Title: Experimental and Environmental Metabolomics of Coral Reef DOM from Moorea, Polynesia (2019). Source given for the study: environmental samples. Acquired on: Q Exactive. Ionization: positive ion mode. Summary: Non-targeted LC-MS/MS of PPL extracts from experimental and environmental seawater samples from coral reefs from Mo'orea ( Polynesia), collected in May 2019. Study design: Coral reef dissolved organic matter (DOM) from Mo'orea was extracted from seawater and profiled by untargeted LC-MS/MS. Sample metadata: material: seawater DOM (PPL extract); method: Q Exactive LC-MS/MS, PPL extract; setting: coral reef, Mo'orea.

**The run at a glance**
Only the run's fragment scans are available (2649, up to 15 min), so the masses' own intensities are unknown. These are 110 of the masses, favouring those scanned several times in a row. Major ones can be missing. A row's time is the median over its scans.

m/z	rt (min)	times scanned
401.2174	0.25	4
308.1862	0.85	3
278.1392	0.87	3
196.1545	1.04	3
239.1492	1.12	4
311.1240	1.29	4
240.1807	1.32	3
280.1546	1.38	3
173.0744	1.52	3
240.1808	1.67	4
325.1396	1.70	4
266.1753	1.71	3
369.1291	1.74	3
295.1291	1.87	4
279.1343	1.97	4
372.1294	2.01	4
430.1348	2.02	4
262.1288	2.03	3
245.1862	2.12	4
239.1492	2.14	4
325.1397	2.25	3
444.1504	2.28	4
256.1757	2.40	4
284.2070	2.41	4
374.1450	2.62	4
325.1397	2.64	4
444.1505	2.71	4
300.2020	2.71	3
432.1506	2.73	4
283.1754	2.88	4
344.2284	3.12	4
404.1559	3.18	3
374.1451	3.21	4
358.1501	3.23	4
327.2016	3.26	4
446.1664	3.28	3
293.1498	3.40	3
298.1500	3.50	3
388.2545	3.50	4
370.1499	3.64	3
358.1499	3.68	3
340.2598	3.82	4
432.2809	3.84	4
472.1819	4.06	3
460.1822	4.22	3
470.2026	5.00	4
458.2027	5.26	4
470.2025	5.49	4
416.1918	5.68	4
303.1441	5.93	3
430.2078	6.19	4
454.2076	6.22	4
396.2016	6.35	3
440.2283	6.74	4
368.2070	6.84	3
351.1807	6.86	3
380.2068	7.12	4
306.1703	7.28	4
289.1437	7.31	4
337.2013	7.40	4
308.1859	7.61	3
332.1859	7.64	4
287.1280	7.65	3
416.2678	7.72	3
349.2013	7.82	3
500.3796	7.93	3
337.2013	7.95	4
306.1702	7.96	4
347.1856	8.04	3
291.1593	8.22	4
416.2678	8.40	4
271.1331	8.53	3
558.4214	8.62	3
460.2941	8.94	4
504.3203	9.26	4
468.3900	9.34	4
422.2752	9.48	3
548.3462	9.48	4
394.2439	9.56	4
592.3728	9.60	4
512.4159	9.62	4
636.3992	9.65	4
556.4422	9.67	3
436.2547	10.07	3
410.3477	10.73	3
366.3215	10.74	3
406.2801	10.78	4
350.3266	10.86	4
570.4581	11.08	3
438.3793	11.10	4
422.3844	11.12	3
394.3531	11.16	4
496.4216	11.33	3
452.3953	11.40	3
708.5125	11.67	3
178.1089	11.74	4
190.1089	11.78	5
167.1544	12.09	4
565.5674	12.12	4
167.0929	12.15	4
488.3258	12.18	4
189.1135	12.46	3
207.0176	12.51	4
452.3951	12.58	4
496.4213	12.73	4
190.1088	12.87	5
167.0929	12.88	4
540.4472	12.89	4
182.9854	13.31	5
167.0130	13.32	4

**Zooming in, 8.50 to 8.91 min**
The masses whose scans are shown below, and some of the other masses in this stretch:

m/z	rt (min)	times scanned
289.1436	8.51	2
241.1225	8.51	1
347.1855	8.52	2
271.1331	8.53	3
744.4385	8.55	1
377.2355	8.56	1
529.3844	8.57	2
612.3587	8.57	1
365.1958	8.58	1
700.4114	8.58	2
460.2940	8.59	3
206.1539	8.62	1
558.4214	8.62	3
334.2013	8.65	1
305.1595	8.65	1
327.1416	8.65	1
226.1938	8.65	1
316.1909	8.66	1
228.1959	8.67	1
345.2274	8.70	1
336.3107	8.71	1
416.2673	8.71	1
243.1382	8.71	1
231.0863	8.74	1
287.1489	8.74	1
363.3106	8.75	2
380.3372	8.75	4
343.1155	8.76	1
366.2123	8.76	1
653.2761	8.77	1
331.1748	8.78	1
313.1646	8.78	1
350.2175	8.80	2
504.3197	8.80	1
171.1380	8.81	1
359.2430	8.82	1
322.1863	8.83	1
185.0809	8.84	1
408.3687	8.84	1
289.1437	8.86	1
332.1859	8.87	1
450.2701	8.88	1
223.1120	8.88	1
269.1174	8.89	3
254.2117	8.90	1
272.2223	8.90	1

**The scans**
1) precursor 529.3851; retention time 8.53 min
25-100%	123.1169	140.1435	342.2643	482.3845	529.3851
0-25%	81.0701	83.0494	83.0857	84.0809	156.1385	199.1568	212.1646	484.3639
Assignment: Ion formula probably C28H53N2O7+. Estimated probability 0.58.
Peak assignments: 529.3851 C28H53N2O7+ precursor; 342.2643 C19H36NO4+; 212.1646 C12H22NO2+; 156.1385 C9H18NO+; 140.1435 C9H18N+; 123.1169 C9H15+; 84.0809 C5H10N+; 83.0857 C6H11+; 81.0701 C6H9+

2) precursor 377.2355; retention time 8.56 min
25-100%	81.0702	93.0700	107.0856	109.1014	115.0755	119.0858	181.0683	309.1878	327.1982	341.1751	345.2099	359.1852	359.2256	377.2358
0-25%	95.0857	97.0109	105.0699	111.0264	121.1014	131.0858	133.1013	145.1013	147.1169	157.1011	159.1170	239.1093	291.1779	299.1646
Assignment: Neutral losses: H2O to 359.2256, CH4O to 345.2099. Small ions: 159.1170 C12H15+, 157.1011 C12H13+, 147.1169 C11H15+, 145.1013 C11H13+, 133.1013 C10H13+, 131.0858 C10H11+, 121.1014 C9H13+, 119.0858 C9H11+, 115.0755 C6H11O2+, 109.1014 C8H13+, 107.0856 C8H11+, 105.0699 C8H9+, 95.0857 C7H11+, 93.0700 C7H9+, 81.0702 C6H9+.

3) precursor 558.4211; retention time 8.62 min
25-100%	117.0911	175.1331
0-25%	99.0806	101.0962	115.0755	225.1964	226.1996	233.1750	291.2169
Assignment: [M+NH4]+ of C27H56O10; best candidate, uncertain: PPG (9), CC(O)COC(C)COC(C)COC(C)COC(C)COC(C)COC(C)COC(C)COC(C)CO. Estimated probability 0.67. Likely class: Organooxygen compounds.
Peak assignments: 291.2169 C15H31O5+; 233.1750 C12H25O4+; 175.1331 C9H19O3+; 117.0911 C6H13O2+; 115.0755 C6H11O2+; 101.0962 C6H13O+; 99.0806 C6H11O+
Structure candidates for C27H56O10 [M+NH4]+, most likely first: PPG (9), CC(O)COC(C)COC(C)COC(C)COC(C)COC(C)COC(C)COC(C)COC(C)CO: 67%; something else: 33%

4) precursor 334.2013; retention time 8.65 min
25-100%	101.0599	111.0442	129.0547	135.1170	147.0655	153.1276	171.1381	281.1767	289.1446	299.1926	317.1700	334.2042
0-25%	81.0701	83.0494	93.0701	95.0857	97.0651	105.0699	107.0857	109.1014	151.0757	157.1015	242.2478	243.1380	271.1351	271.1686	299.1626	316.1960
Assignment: Formula candidates: C19H28NO4+ 0.52. Under C19H28NO4+: fragment formulas: 289.1446 C17H21O4+, 243.1380 C16H19O2+, 171.1381 C10H19O2+, 157.1015 C12H13+, 153.1276 C10H17O+, 151.0757 C9H11O2+, 147.0655 C6H11O4+, 135.1170 C10H15+, 129.0547 C6H9O3+, 111.0442 C6H7O2+, 109.1014 C8H13+, 107.0857 C8H11+, 105.0699 C8H9+, 101.0599 C5H9O2+, 97.0651 C6H9O+, 95.0857 C7H11+, 93.0701 C7H9+, 83.0494 C5H7O+, 81.0701 C6H9+. Neutral losses: C2H7N to 289.1446, C3H9NO2 to 243.1380.

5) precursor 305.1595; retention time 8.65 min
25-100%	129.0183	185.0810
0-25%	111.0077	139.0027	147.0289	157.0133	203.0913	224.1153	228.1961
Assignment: [M+H]+ of C14H24O7; a weak lead is 5-butoxy-3-butoxycarbonyl-3-hydroxy-5-oxopentanoic acid, CCCCOC(=O)CC(O)(CC(=O)O)C(=O)OCCCC or something close to it. Estimated probability 0.52. Likely class: Carboxylic acids and derivatives.
Peak assignments: 185.0810 C9H13O4+; 157.0133 C6H5O5+; 147.0289 C5H7O5+; 129.0183 C5H5O4+
Structure candidates for C14H24O7 [M+H]+, most likely first: 5-butoxy-3-butoxycarbonyl-3-hydroxy-5-oxopentanoic acid, CCCCOC(=O)CC(O)(CC(=O)O)C(=O)OCCCC: 30%; 1,3-Dibutyl citrate, CCCCOC(=O)CC(O)(CC(=O)OCCCC)C(=O)O: 22%; CCCCOC(=O)CC(O)(CC(=O)OCC)C(=O)OCC: 3%; something else: 45%

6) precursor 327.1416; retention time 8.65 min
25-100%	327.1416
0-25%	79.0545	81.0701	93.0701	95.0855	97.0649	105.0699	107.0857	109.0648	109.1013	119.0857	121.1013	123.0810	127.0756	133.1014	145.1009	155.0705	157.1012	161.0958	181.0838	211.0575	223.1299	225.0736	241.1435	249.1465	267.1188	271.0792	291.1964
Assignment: Elutes with scan 5, and together they fit one molecule, C14H24O7, as [M+H]+ there and [M+Na]+ here. [M+Na]+ of C14H24O7; a weak lead is 5-butoxy-3-butoxycarbonyl-3-hydroxy-5-oxopentanoic acid, CCCCOC(=O)CC(O)(CC(=O)O)C(=O)OCCCC or something close to it. Estimated probability 0.52. Likely class: Carboxylic acids and derivatives. Another ion of the same compound would help confirm this.
Peak assignments: 327.1416 C14H24NaO7+ precursor; 271.0792 C10H16NaO7+ (C4H8 lost); 249.1465 C13H22NaO3+ (CH2O4 lost); 241.1435 C13H21O4+ (CH3NaO3 lost); 225.0736 C9H14NaO5+; 223.1299 C11H20NaO3+; 211.0575 C8H12NaO5+; 181.0838 C8H14NaO3+; 161.0958 C11H13O+; 157.1012 C12H13+; 155.0705 C8H11O3+; 145.1009 C11H13+; 133.1014 C10H13+; 127.0756 C7H11O2+; 123.0810 C8H11O+; 121.1013 C9H13+; 119.0857 C9H11+; 109.1013 C8H13+; 109.0648 C7H9O+; 107.0857 C8H11+; 105.0699 C8H9+; 97.0649 C6H9O+; 95.0855 C7H11+; 93.0701 C7H9+; 81.0701 C6H9+; 79.0545 C6H7+

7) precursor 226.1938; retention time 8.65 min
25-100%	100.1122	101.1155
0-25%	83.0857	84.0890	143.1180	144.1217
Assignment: Unassigned.

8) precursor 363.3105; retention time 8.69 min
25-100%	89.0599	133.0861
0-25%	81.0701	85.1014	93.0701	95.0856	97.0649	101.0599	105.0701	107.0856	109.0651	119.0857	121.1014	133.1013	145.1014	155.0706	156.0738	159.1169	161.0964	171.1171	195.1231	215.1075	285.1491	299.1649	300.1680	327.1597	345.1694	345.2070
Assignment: [M+H]+ of C20H42O5; probably 3,6,9,12-Tetraoxatetracosan-1-ol, CCCCCCCCCCCCOCCOCCOCCOCCO or a near isomer. Estimated probability 0.73. Likely class: Organooxygen compounds.
Peak assignments: 195.1231 C8H19O5+; 159.1169 C12H15+; 145.1014 C11H13+; 133.1013 C10H13+; 121.1014 C9H13+; 119.0857 C9H11+; 109.0651 C7H9O+; 107.0856 C8H11+; 105.0701 C8H9+; 101.0599 C5H9O2+; 97.0649 C6H9O+; 95.0856 C7H11+; 93.0701 C7H9+; 85.1014 C6H13+; 81.0701 C6H9+
Structure candidates for C20H42O5 [M+H]+, most likely first: 3,6,9,12-Tetraoxatetracosan-1-ol, CCCCCCCCCCCCOCCOCCOCCOCCO: 11%; something else: 89%

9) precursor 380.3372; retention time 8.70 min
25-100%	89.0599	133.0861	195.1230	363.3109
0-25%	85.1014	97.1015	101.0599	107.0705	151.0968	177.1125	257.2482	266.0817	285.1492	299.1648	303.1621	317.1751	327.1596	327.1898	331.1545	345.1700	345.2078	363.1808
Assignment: [M+NH4]+ of C20H42O5; probably 3,6,9,12-Tetraoxatetracosan-1-ol, CCCCCCCCCCCCOCCOCCOCCOCCO or a near isomer. Estimated probability 0.87. Likely class: Organooxygen compounds.
Peak assignments: 363.3109 C20H43O5+ (NH3 lost); 195.1230 C8H19O5+; 151.0968 C6H15O4+; 107.0705 C4H11O3+; 101.0599 C5H9O2+; 85.1014 C6H13+
Structure candidates for C20H42O5 [M+NH4]+, most likely first: 3,6,9,12-Tetraoxatetracosan-1-ol, CCCCCCCCCCCCOCCOCCOCCOCCO: 36%; something else: 64%

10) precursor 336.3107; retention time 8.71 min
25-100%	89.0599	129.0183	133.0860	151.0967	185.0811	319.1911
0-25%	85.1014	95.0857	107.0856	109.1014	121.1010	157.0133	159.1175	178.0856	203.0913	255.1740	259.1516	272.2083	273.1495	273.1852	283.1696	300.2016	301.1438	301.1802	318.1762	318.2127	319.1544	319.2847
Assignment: Composition C18H42NO4+; not identified further. A better scan would help confirm this.

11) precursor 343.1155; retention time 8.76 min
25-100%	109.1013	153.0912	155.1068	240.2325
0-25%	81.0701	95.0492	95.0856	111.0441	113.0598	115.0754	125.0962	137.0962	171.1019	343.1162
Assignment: Ion formula probably C14H24KO7+. Another ion of the same compound would help confirm this. Estimated probability 0.73.
Peak assignments: 343.1162 C14H24KO7+ precursor; 171.1019 C9H15O3+; 155.1068 C9H15O2+; 153.0912 C9H13O2+; 137.0962 C9H13O+; 125.0962 C8H13O+; 115.0754 C6H11O2+; 113.0598 C6H9O2+; 111.0441 C6H7O2+; 109.1013 C8H13+; 95.0856 C7H11+; 95.0492 C6H7O+

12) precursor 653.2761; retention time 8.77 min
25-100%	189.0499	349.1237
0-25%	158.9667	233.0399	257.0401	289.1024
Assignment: Formula candidates: C29H50O12PS+ 0.70. If right, neutral C29H49O12PS, [M+H]+.

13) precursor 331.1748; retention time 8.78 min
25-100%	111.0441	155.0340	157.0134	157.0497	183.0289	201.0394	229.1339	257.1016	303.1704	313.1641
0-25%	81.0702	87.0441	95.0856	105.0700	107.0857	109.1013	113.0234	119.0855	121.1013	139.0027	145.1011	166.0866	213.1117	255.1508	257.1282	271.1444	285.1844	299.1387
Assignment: Likely formula C16H26O7 ([M+H]+, ion C16H27O7+). Estimated probability 0.80.
Peak assignments: 313.1641 C16H25O6+ (H2O lost); 257.1016 C12H17O6+ (C4H10O lost); 213.1117 C11H17O4+; 201.0394 C8H9O6+; 157.0497 C7H9O4+; 157.0134 C6H5O5+; 155.0340 C7H7O4+; 121.1013 C9H13+; 119.0855 C9H11+; 113.0234 C5H5O3+; 111.0441 C6H7O2+; 109.1013 C8H13+; 107.0857 C8H11+; 95.0856 C7H11+; 87.0441 C4H7O2+; 81.0702 C6H9+

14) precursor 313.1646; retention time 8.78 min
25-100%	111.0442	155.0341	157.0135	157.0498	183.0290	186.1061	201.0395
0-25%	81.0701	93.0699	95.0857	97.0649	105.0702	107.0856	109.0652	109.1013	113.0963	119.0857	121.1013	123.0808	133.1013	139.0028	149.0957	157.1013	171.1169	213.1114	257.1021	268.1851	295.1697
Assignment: Appears at about the same time as scan 13, and the two masses fit one molecule, C16H26O7, as [M+H]+ there and [M+H-H2O]+ here. The ion is then C16H25O6+.
Peak assignments: 257.1021 C12H17O6+ (C4H8 lost); 201.0395 C8H9O6+; 183.0290 C8H7O5+; 171.1169 C13H15+; 157.1013 C12H13+; 157.0498 C7H9O4+; 157.0135 C6H5O5+; 155.0341 C7H7O4+; 149.0957 C10H13O+; 133.1013 C10H13+; 123.0808 C8H11O+; 121.1013 C9H13+; 119.0857 C9H11+; 113.0963 C7H13O+; 111.0442 C6H7O2+; 109.1013 C8H13+; 109.0652 C7H9O+; 107.0856 C8H11+; 105.0702 C8H9+; 97.0649 C6H9O+; 95.0857 C7H11+; 93.0699 C7H9+; 81.0701 C6H9+

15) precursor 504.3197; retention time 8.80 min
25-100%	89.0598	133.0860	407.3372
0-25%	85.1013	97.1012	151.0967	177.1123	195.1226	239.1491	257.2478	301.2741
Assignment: [M+NH4]+ of C22H46O9S; probably C12-alkyl-5-ethoxy-sulfate, CCCCCCCCCCCCOCCOCCOCCOCCOCCOS(=O)(=O)O or a near isomer. Estimated probability 0.74. Likely class: Organic sulfuric acids and derivatives.
Peak assignments: 407.3372 C22H47O6+ (H3NO3S lost); 257.2478 C16H33O2+; 239.1491 C10H23O6+; 177.1123 C8H17O4+; 151.0967 C6H15O4+; 133.0860 C6H13O3+; 89.0598 C4H9O2+; 85.1013 C6H13+

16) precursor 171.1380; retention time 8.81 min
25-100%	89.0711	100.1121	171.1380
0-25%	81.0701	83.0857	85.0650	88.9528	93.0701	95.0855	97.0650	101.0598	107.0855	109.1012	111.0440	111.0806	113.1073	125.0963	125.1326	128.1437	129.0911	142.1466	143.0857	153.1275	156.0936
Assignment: Likely formula C10H18O2 ([M+H]+, ion C10H19O2+).

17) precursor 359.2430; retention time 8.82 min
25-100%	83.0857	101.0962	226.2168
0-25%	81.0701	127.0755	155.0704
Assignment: Likely formula C19H34O6 ([M+H]+, ion C19H35O6+). Much of the strong signal is not assigned to this ion.

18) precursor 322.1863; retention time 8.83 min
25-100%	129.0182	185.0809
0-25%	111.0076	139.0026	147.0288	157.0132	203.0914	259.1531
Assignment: [M+NH4]+ of C14H24O7; a weak lead is 1,3-Dibutyl citrate, CCCCOC(=O)CC(O)(CC(=O)OCCCC)C(=O)O or something close to it. Estimated probability 0.51. Likely class: Carboxylic acids and derivatives.
Peak assignments: 203.0914 C9H15O5+; 157.0132 C6H5O5+; 129.0182 C5H5O4+
Structure candidates for C14H24O7 [M+NH4]+, most likely first: 1,3-Dibutyl citrate, CCCCOC(=O)CC(O)(CC(=O)OCCCC)C(=O)O: 28%; 5-butoxy-3-butoxycarbonyl-3-hydroxy-5-oxopentanoic acid, CCCCOC(=O)CC(O)(CC(=O)O)C(=O)OCCCC: 9%; something else: 63%

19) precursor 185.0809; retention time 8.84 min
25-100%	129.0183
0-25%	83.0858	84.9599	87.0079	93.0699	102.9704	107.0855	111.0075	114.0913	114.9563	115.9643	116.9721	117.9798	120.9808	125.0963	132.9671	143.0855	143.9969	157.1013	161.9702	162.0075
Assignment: Likely formula C9H12O4 ([M+H]+, ion C9H13O4+). A better scan would help confirm this. Estimated probability 0.81.
Peak assignments: 129.0183 C5H5O4+ (C4H8 lost); 107.0855 C8H11+ (CH2O4 lost); 87.0079 C3H3O3+ (C6H10O lost)

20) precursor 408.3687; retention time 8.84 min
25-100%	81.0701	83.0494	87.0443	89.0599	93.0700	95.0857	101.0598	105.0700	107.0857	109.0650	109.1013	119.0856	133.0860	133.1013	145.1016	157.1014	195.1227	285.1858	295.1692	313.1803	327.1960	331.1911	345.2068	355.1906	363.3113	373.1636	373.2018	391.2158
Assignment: Ion formula probably C22H50NO5+. This spectrum alone may not be enough to confirm it. Estimated probability 0.66.
Peak assignments: 363.3113 C20H43O5+ (C2H7N lost); 195.1227 C8H19O5+; 145.1016 C11H13+; 133.1013 C10H13+; 119.0856 C9H11+; 109.1013 C8H13+; 109.0650 C7H9O+; 107.0857 C8H11+; 105.0700 C8H9+; 101.0598 C5H9O2+; 95.0857 C7H11+; 93.0700 C7H9+; 87.0443 C4H7O2+; 83.0494 C5H7O+; 81.0701 C6H9+
Structure candidates for C22H46O5 [M+NH4]+, most likely first: 2-[2-[2-(2-tetradecoxyethoxy)ethoxy]ethoxy]ethanol, CCCCCCCCCCCCCCOCCOCCOCCOCCO: 21%; something else: 79%

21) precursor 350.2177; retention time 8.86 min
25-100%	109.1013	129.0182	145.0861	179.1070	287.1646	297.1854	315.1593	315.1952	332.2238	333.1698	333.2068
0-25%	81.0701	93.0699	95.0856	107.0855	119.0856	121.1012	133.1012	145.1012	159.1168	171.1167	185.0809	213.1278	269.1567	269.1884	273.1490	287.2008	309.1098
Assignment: Composition C16H32NO7+; not identified further. A better scan would help confirm this. Much of the strong signal is not assigned to this ion.

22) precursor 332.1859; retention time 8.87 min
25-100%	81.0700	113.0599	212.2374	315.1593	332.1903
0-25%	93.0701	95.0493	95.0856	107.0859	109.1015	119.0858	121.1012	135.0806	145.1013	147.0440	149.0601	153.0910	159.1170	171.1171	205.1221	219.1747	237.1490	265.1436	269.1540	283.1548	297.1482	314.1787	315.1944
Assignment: Likely formula C19H22O4 ([M+NH4]+, ion C19H26NO4+). Estimated probability 0.97.
Peak assignments: 315.1593 C19H23O4+ (NH3 lost); 297.1482 C19H21O3+ (H2O + NH3 lost); 269.1540 C18H21O2+ (CH5NO2 lost); 265.1436 C15H21O4+ (C4H5N lost); 237.1490 C14H21O3+ (C5H5NO lost); 219.1747 C15H23O+; 205.1221 C13H17O2+; 171.1171 C13H15+; 159.1170 C12H15+; 153.0910 C9H13O2+; 149.0601 C9H9O2+; 147.0440 C9H7O2+; 145.1013 C11H13+; 135.0806 C9H11O+; 121.1012 C9H13+; 119.0858 C9H11+; 113.0599 C6H9O2+; 109.1015 C8H13+; 107.0859 C8H11+; 95.0856 C7H11+; 95.0493 C6H7O+; 93.0701 C7H9+; 81.0700 C6H9+

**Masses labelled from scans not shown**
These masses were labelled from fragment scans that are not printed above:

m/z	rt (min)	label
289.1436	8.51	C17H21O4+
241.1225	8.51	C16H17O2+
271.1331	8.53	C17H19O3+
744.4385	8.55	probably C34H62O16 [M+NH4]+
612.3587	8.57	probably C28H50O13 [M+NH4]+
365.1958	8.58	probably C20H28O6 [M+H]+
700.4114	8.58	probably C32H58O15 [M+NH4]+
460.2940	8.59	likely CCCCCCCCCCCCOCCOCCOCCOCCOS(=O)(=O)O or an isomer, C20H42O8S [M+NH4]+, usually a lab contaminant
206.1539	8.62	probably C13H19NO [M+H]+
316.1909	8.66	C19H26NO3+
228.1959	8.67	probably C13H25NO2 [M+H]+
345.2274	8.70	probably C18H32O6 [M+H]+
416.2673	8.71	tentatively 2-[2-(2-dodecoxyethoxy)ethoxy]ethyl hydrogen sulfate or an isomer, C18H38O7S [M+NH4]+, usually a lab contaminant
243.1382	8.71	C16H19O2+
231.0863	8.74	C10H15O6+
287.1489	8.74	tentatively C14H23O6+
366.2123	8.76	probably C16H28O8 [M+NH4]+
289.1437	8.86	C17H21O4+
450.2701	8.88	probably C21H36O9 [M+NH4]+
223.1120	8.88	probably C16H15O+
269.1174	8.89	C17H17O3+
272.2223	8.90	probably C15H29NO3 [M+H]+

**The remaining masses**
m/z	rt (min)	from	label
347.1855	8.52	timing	probably [M+H-H2O]+ of the molecule that gives 365.1958 (C20H28O6)
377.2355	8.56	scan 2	not assigned
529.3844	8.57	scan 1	tentatively C28H53N2O7+
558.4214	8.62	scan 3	tentatively PPG (9), C27H56O10 [M+NH4]+, usually a lab contaminant
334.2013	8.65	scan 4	not assigned
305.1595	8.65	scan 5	tentatively 5-butoxy-3-butoxycarbonyl-3-hydroxy-5-oxopentanoic acid or an isomer, C14H24O7 [M+H]+
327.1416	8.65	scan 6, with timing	probably [M+Na]+ of the molecule that gives 305.1595 (C14H24O7)
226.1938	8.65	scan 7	not assigned
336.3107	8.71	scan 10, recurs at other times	probably C18H42NO4+ (perhaps background, or a peak's tail)
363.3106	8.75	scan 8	likely 3,6,9,12-Tetraoxatetracosan-1-ol or an isomer, C20H42O5 [M+H]+, usually a lab contaminant
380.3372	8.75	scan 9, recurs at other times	likely 3,6,9,12-Tetraoxatetracosan-1-ol or an isomer, C20H42O5 [M+NH4]+, usually a lab contaminant (perhaps background, or a peak's tail)
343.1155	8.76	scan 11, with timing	probably [M+K]+ of the molecule that gives 322.1863 (tentatively 1,3-Dibutyl citrate or an isomer), usually a lab contaminant
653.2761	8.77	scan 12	not assigned
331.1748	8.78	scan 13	probably C16H26O7 [M+H]+
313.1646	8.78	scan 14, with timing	probably [M+H-H2O]+ of the molecule that gives 331.1748 (C16H26O7)
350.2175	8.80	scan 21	probably C16H32NO7+ (the spectrum may be mixed)
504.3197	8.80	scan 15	likely C12-alkyl-5-ethoxy-sulfate or an isomer, C22H46O9S [M+NH4]+, usually a lab contaminant
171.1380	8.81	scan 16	probably C10H18O2 [M+H]+
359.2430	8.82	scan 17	probably C19H34O6 [M+H]+ (the spectrum may be mixed)
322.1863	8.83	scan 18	tentatively 1,3-Dibutyl citrate or an isomer, C14H24O7 [M+NH4]+, usually a lab contaminant
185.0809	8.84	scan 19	probably C9H12O4 [M+H]+
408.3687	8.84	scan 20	tentatively C22H50NO5+
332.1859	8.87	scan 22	probably C19H22O4 [M+NH4]+
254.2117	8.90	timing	probably [M+H-H2O]+ of the molecule that gives 272.2223 (C15H29NO3)

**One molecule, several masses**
- At 8.58 min, 2 masses probably come from one molecule, C20H28O6: 365.1958 [M+H]+ and 347.1855 [M+H-H2O]+.
- At 8.65 min, 2 masses probably come from one molecule, tentatively 5-butoxy-3-butoxycarbonyl-3-hydroxy-5-oxopentanoic acid or an isomer (C14H24O7): 305.1595 [M+H]+ and 327.1416 [M+Na]+.
- At 8.78 min, 2 masses probably come from one molecule, C16H26O7: 331.1748 [M+H]+ and 313.1646 [M+H-H2O]+.
- At 8.83 min, 2 masses probably come from one molecule, tentatively 1,3-Dibutyl citrate or an isomer (C14H24O7), usually a lab contaminant: 322.1863 [M+NH4]+ and 343.1155 [M+K]+.
- At 8.90 min, 2 masses probably come from one molecule, C15H29NO3: 272.2223 [M+H]+ and 254.2117 [M+H-H2O]+.